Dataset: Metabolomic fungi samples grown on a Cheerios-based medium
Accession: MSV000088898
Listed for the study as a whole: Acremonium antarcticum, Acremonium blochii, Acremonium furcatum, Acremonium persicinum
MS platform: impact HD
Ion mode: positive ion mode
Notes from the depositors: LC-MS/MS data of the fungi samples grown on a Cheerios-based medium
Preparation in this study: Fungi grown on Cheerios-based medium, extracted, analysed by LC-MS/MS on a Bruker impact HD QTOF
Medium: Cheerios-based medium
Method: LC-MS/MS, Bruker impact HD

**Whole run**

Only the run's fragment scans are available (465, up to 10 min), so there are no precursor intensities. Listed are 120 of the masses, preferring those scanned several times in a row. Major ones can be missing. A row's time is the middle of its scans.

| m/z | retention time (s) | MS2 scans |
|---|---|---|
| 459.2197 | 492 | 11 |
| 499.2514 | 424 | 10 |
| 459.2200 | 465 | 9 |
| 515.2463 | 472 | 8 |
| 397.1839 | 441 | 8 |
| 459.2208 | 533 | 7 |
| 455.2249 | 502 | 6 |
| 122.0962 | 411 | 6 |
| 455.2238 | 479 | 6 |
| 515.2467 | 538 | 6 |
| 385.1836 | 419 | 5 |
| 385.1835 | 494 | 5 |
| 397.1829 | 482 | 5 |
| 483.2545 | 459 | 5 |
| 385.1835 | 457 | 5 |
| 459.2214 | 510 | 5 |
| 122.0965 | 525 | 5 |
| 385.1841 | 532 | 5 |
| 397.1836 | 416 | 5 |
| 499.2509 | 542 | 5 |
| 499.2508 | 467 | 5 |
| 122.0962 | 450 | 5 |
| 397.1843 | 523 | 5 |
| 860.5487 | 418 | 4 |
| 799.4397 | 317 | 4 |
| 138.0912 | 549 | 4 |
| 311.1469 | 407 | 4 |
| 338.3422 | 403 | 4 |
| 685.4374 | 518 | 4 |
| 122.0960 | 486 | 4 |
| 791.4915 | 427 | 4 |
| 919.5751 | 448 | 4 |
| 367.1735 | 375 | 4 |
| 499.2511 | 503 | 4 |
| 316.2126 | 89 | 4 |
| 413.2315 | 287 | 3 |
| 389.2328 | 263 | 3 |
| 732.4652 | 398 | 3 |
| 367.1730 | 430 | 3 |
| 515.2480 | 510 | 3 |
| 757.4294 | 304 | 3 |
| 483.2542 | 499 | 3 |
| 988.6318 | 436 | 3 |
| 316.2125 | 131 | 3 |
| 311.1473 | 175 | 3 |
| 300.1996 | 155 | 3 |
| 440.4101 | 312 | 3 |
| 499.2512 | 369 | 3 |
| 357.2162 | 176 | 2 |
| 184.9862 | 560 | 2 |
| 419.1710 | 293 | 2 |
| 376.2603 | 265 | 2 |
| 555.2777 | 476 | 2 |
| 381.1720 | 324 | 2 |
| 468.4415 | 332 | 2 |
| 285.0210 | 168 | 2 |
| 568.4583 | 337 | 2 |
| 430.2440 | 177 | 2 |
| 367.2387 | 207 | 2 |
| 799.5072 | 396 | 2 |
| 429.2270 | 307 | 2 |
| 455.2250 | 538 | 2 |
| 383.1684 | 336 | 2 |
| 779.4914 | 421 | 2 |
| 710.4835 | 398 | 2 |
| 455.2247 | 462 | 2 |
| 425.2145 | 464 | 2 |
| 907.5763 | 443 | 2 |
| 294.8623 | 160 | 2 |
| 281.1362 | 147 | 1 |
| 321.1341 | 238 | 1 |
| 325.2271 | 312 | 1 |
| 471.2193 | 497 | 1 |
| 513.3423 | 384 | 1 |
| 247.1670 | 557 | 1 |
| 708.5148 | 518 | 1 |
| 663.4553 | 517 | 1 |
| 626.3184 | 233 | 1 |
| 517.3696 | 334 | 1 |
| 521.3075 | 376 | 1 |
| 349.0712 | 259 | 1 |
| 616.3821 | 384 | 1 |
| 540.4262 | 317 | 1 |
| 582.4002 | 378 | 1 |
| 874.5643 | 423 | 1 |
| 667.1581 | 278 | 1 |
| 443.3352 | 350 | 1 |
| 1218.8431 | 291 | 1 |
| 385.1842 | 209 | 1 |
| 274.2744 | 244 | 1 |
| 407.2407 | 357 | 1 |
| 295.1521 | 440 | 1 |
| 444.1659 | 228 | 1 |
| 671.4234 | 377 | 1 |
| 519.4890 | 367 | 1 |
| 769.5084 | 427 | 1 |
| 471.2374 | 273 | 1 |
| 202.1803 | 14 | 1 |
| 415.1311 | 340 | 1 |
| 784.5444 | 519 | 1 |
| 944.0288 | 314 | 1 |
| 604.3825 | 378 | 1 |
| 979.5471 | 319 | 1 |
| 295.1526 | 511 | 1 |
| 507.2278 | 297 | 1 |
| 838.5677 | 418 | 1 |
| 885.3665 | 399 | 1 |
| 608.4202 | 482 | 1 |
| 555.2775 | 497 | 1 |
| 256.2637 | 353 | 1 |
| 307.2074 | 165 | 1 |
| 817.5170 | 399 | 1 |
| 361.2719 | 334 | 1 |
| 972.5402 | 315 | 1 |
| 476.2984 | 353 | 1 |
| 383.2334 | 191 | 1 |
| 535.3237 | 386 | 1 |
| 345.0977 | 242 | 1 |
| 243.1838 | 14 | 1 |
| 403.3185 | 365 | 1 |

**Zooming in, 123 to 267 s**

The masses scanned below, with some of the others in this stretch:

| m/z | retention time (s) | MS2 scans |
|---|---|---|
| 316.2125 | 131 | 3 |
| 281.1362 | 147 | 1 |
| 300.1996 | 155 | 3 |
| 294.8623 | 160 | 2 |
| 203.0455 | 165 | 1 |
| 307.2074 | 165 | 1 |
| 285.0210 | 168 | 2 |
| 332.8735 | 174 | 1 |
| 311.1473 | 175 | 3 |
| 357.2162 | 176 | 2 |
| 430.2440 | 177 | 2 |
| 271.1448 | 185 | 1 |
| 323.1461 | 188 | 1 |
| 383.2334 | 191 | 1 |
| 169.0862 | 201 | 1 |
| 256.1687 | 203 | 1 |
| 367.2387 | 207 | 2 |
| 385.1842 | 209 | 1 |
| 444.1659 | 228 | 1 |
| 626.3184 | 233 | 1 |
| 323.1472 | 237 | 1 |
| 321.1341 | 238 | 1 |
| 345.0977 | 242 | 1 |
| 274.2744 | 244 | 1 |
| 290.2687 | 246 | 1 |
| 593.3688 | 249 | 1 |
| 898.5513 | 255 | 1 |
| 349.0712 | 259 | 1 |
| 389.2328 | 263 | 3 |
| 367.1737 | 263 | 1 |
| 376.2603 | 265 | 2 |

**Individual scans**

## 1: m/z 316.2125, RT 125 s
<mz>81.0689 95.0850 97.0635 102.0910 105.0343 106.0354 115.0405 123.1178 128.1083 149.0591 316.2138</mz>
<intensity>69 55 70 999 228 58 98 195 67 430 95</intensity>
Tentative composition C16H30NO5+. A better scan would help confirm this.

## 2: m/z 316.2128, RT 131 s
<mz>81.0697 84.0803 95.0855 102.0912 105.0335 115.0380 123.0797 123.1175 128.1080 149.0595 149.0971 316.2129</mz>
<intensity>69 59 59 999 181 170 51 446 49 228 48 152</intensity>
Fragment formulas: 149.0595 C9H9O2+, 123.1175 C9H15+, 105.0335 C7H5O+, 102.0912 C5H12NO+. Ion C16H30NO5+, likely [M+H]+ of C16H29NO5; structure open.
Chance of each structure for C16H29NO5 [M+H]+: COC(=O)CCC(=O)OCCN1C(C)(C)CC(O)CC1(C)C (21%); COC(=O)CCC(=O)OC1CC(C)(C)N(CCO)C(C)(C)C1 (in silico) (6%); something else (73%)

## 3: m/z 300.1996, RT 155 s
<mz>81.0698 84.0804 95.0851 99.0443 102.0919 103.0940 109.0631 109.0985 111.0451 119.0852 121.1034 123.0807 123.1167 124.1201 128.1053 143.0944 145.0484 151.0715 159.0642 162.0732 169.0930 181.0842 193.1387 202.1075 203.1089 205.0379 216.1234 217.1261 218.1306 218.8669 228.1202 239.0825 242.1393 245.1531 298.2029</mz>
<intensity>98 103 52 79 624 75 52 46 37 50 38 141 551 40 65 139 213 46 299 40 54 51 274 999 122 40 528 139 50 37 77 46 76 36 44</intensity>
Reads as magnesium adduct ion (MgC12H31NO4Na+).

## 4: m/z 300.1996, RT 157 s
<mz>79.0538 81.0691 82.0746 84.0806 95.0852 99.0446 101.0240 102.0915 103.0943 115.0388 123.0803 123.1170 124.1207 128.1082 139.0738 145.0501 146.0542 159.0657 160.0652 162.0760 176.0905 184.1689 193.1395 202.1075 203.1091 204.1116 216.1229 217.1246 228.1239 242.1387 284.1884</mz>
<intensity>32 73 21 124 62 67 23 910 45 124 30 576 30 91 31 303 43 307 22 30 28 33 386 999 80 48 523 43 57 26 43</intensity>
Reads as magnesium adduct ion (MgC12H31NO4Na+).

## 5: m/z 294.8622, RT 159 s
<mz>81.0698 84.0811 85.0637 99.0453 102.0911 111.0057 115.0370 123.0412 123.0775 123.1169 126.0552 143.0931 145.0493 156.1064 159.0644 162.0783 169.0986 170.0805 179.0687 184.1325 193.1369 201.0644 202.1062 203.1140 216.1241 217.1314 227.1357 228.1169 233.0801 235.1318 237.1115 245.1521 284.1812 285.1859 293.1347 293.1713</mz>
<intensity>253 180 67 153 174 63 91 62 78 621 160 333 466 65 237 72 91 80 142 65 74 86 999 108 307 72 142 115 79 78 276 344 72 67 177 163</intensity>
By mass alone: 84.0811 C5H10N+, 81.0698 C6H9+.

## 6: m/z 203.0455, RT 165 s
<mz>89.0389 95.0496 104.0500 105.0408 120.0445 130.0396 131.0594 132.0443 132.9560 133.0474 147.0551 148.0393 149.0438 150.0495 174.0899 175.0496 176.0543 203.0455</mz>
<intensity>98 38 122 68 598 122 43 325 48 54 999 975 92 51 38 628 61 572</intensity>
Assigned ions: 175.0496 C9H7N2O2+, 148.0393 C8H6NO2+, 147.0551 C8H7N2O+. Ion C10H7N2O3+, likely [M+H]+ of C10H6N2O3; structure open.
Chance of each structure for C10H6N2O3 [M+H]+: 5-(1,3-benzoxazol-2-yl)-1,3-oxazol-4-one, O=C1N=COC1c1nc2ccccc2o1 (7%); O=c1[nH]c2c(=O)oc3ccccc3c2[nH]1 (in silico) (3%); something else (90%)

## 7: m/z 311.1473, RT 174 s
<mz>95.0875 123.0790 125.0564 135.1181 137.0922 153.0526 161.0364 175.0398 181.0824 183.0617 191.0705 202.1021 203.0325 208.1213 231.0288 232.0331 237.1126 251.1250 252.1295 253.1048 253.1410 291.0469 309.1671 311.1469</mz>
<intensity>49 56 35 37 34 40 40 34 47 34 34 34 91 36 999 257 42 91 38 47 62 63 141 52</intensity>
Tentative composition C14H24NaO6+. This spectrum alone may not be enough to confirm it. Some main peaks are unassigned, so the spectrum may be mixed.

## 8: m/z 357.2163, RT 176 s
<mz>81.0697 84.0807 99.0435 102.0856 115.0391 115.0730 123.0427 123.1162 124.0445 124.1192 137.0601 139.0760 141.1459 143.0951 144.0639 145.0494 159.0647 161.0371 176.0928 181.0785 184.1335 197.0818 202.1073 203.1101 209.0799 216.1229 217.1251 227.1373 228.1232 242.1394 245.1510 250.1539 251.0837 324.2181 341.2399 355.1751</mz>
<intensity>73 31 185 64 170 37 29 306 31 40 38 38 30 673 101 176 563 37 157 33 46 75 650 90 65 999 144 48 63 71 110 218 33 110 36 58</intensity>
Reads as magnesium adduct ion (MgC17H34N2O2Cl+).

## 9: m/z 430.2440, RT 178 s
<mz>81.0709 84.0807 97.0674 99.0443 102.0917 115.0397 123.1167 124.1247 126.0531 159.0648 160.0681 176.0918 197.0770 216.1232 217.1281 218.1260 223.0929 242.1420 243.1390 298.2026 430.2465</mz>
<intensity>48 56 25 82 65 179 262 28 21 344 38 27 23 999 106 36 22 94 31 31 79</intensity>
Assigned product ions: 216.1232 C10H18NO4+, 159.0648 C7H11O4+. [M+H]+ of C21H35NO8, probably COC(=O)CCC(=O)OCCN1C(C)(C)CC(OC(=O)CCC(=O)OC)CC1(C)C.
Chance of each structure for C21H35NO8 [M+H]+: COC(=O)CCC(=O)OCCN1C(C)(C)CC(OC(=O)CCC(=O)OC)CC1(C)C (78%); something else (22%)

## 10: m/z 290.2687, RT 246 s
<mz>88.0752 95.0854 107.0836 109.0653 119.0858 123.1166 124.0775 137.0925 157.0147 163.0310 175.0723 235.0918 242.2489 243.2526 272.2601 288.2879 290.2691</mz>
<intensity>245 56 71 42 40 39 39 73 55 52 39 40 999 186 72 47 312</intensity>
Tentative composition C16H36NO3+. A better scan would help confirm this.

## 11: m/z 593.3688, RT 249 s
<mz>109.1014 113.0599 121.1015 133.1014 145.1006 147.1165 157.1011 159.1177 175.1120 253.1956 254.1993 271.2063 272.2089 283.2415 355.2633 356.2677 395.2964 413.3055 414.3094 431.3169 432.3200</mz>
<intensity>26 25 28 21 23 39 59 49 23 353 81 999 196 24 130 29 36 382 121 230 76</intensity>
Neutral losses: C6H12O6 to 413.3055. Fragment formulas: 413.3055 C27H41O3+, 271.2063 C19H27O+, 253.1956 C19H25+. [M+H]+ of C33H52O9; a weak lead is CC1C2C(CC3C4CC=C5CC(O)CCC5(C)C4CCC32C)OC12CCC(C)(COC1OC(CO)C(O)C(O)C1O)O2 or something close to it.

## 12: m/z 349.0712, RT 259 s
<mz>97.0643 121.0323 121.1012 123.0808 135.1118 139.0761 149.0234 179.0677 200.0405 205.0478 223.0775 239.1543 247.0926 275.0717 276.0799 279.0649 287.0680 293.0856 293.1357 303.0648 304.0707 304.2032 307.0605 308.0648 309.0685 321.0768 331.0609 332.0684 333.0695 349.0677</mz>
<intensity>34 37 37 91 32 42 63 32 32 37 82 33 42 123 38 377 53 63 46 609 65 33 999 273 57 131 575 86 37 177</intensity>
Neutral losses: H2O to 331.0609, C2H2O to 307.0605, CH2O2 to 303.0648. Peaks explained: 331.0609 C20H11O5+, 307.0605 C18H11O5+, 303.0648 C19H11O4+. Ion C20H13O6+, likely [M+H]+ of C20H12O6; structure open.
Chance of each structure for C20H12O6 [M+H]+: Sphaerolone, O=C1C=C2OC3(O)CC(=O)c4c(O)cccc4C3=C2c2cccc(O)c21 (5%); 8-acetyl-1,6,11-trihydroxytetracene-5,12-dione, CC(=O)c1ccc2c(O)c3c(c(O)c2c1)C(=O)c1cccc(O)c1C3=O (3%); O=C1C2=C3C(=O)c4c(O)cccc4C3(O)CC2C(=O)c2c(O)cccc21 (3%); something else (89%)

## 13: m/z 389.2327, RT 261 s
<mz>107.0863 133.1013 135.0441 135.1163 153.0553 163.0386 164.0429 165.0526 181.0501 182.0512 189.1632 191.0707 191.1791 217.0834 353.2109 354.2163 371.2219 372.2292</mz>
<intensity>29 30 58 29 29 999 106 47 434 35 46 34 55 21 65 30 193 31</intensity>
Neutral losses: H2O to 371.2219. Assigned product ions: 371.2219 C23H31O4+, 353.2109 C23H29O3+, 181.0501 C9H9O4+, 163.0386 C9H7O3+. [M+H]+ of C23H32O5; a weak lead is Mer-NF5003E, CC1CCC2C(C)(C)C(O)CCC2(C)C12Cc1c(O)cc(CO)c(C=O)c1O2 or something close to it.
Chance of each structure for C23H32O5 [M+H]+: Mer-NF5003E, CC1CCC2C(C)(C)C(O)CCC2(C)C12Cc1c(O)cc(CO)c(C=O)c1O2 (36%); Myrothecisin D, CC1CCC2C(=CCC(O)C2(C)C)C1(C)Cc1c(O)cc(CO)c(C=O)c1O (19%); CC1CCC2C(C)(C)C(O)CCC2(C)C12Cc1c(cc(CO)c(C=O)c1O)O2 (13%); something else (32%)

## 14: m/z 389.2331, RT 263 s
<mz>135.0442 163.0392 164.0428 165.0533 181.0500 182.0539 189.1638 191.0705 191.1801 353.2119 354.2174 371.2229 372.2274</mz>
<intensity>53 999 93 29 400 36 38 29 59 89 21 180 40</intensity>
Neutral losses: H2O to 371.2229. Assigned ions: 181.0500 C9H9O4+, 163.0392 C9H7O3+. [M+H]+ of C23H32O5; a weak lead is Mer-NF5003E, CC1CCC2C(C)(C)C(O)CCC2(C)C12Cc1c(O)cc(CO)c(C=O)c1O2 or something close to it.
Chance of each structure for C23H32O5 [M+H]+: Mer-NF5003E, CC1CCC2C(C)(C)C(O)CCC2(C)C12Cc1c(O)cc(CO)c(C=O)c1O2 (36%); Myrothecisin D, CC1CCC2C(=CCC(O)C2(C)C)C1(C)Cc1c(O)cc(CO)c(C=O)c1O (19%); CC1CCC2C(C)(C)C(O)CCC2(C)C12Cc1c(cc(CO)c(C=O)c1O)O2 (13%); something else (32%)

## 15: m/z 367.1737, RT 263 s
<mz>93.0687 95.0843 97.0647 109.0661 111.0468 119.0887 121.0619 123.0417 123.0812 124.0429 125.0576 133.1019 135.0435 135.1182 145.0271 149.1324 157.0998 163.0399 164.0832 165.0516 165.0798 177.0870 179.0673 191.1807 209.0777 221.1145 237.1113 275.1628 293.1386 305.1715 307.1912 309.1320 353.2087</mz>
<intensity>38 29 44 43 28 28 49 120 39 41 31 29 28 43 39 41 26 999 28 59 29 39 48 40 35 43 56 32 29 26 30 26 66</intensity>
Tentative composition C17H28NaO7+. This spectrum alone may not be enough to confirm it.

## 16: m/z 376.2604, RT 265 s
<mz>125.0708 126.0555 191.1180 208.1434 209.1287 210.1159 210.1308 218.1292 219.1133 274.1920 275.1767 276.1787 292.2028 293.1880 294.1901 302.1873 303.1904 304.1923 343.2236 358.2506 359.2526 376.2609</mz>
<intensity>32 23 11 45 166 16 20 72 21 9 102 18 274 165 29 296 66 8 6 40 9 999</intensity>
Fragment formulas: 218.1292 C12H16N3O+, 209.1287 C11H17N2O2+, 208.1434 C11H18N3O+. [M+H]+ of C21H33N3O3, probably CC(C)(C)C(=O)Nc1cc(NC(=O)C(C)(C)C)cc(NC(=O)C(C)(C)C)c1.
Chance of each structure for C21H33N3O3 [M+H]+: CC(C)(C)C(=O)Nc1cc(NC(=O)C(C)(C)C)cc(NC(=O)C(C)(C)C)c1 (71%); something else (29%)

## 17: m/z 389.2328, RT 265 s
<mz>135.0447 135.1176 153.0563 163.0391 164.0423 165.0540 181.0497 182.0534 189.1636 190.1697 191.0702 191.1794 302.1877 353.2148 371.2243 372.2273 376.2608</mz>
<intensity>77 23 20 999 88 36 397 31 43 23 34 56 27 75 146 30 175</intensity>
Peaks explained: 181.0497 C9H9O4+, 163.0391 C9H7O3+. [M+H]+ of C23H32O5; a weak lead is Mer-NF5003E, CC1CCC2C(C)(C)C(O)CCC2(C)C12Cc1c(O)cc(CO)c(C=O)c1O2 or something close to it.
Chance of each structure for C23H32O5 [M+H]+: Mer-NF5003E, CC1CCC2C(C)(C)C(O)CCC2(C)C12Cc1c(O)cc(CO)c(C=O)c1O2 (35%); Myrothecisin D, CC1CCC2C(=CCC(O)C2(C)C)C1(C)Cc1c(O)cc(CO)c(C=O)c1O (19%); CC1CCC2C(C)(C)C(O)CCC2(C)C12Cc1c(cc(CO)c(C=O)c1O)O2 (13%); something else (33%)

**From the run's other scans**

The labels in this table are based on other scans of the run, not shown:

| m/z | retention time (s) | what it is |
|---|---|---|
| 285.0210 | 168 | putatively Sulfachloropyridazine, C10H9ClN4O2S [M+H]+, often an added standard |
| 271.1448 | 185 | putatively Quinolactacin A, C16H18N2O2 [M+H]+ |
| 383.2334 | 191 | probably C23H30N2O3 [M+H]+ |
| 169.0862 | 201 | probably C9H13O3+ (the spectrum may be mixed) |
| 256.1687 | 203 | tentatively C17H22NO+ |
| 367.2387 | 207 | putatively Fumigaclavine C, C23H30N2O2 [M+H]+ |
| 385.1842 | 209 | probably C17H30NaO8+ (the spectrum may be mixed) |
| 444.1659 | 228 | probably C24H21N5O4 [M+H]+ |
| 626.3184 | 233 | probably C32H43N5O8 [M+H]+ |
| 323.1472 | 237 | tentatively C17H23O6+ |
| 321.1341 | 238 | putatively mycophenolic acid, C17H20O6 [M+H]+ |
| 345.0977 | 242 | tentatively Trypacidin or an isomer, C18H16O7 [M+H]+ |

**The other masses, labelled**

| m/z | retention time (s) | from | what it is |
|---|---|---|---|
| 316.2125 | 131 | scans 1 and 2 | probably C16H29NO5 [M+H]+ |
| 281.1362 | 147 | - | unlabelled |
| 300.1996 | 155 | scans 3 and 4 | probably a magnesium adduct ion |
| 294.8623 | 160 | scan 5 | unlabelled |
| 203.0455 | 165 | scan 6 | probably C10H6N2O3 [M+H]+ |
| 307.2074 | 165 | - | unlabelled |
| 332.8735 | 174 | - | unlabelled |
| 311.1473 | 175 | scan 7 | tentatively C14H24NaO6+ (the spectrum may be mixed) |
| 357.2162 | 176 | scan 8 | probably a magnesium adduct ion |
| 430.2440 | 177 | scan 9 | likely COC(=O)CCC(=O)OCCN1C(C)(C)CC(OC(=O)CCC(=O)OC)CC1(C)C, C21H35NO8 [M+H]+, usually a lab contaminant |
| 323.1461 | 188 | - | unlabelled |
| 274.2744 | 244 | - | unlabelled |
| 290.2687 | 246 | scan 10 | tentatively C16H36NO3+ |
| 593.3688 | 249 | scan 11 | tentatively CC1C2C(CC3C4CC=C5CC(O)CCC5(C)C4CCC32C)OC12CCC(C)(COC1OC(CO)C(O)C(O)C1O)O2 or an isomer, C33H52O9 [M+H]+ |
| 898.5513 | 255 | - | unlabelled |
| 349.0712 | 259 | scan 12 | probably C20H12O6 [M+H]+ |
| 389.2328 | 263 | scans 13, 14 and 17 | tentatively Mer-NF5003E or an isomer, C23H32O5 [M+H]+ |
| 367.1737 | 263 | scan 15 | tentatively C17H28NaO7+ |
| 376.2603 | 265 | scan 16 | likely CC(C)(C)C(=O)Nc1cc(NC(=O)C(C)(C)C)cc(NC(=O)C(C)(C)C)c1, C21H33N3O3 [M+H]+, usually a lab contaminant |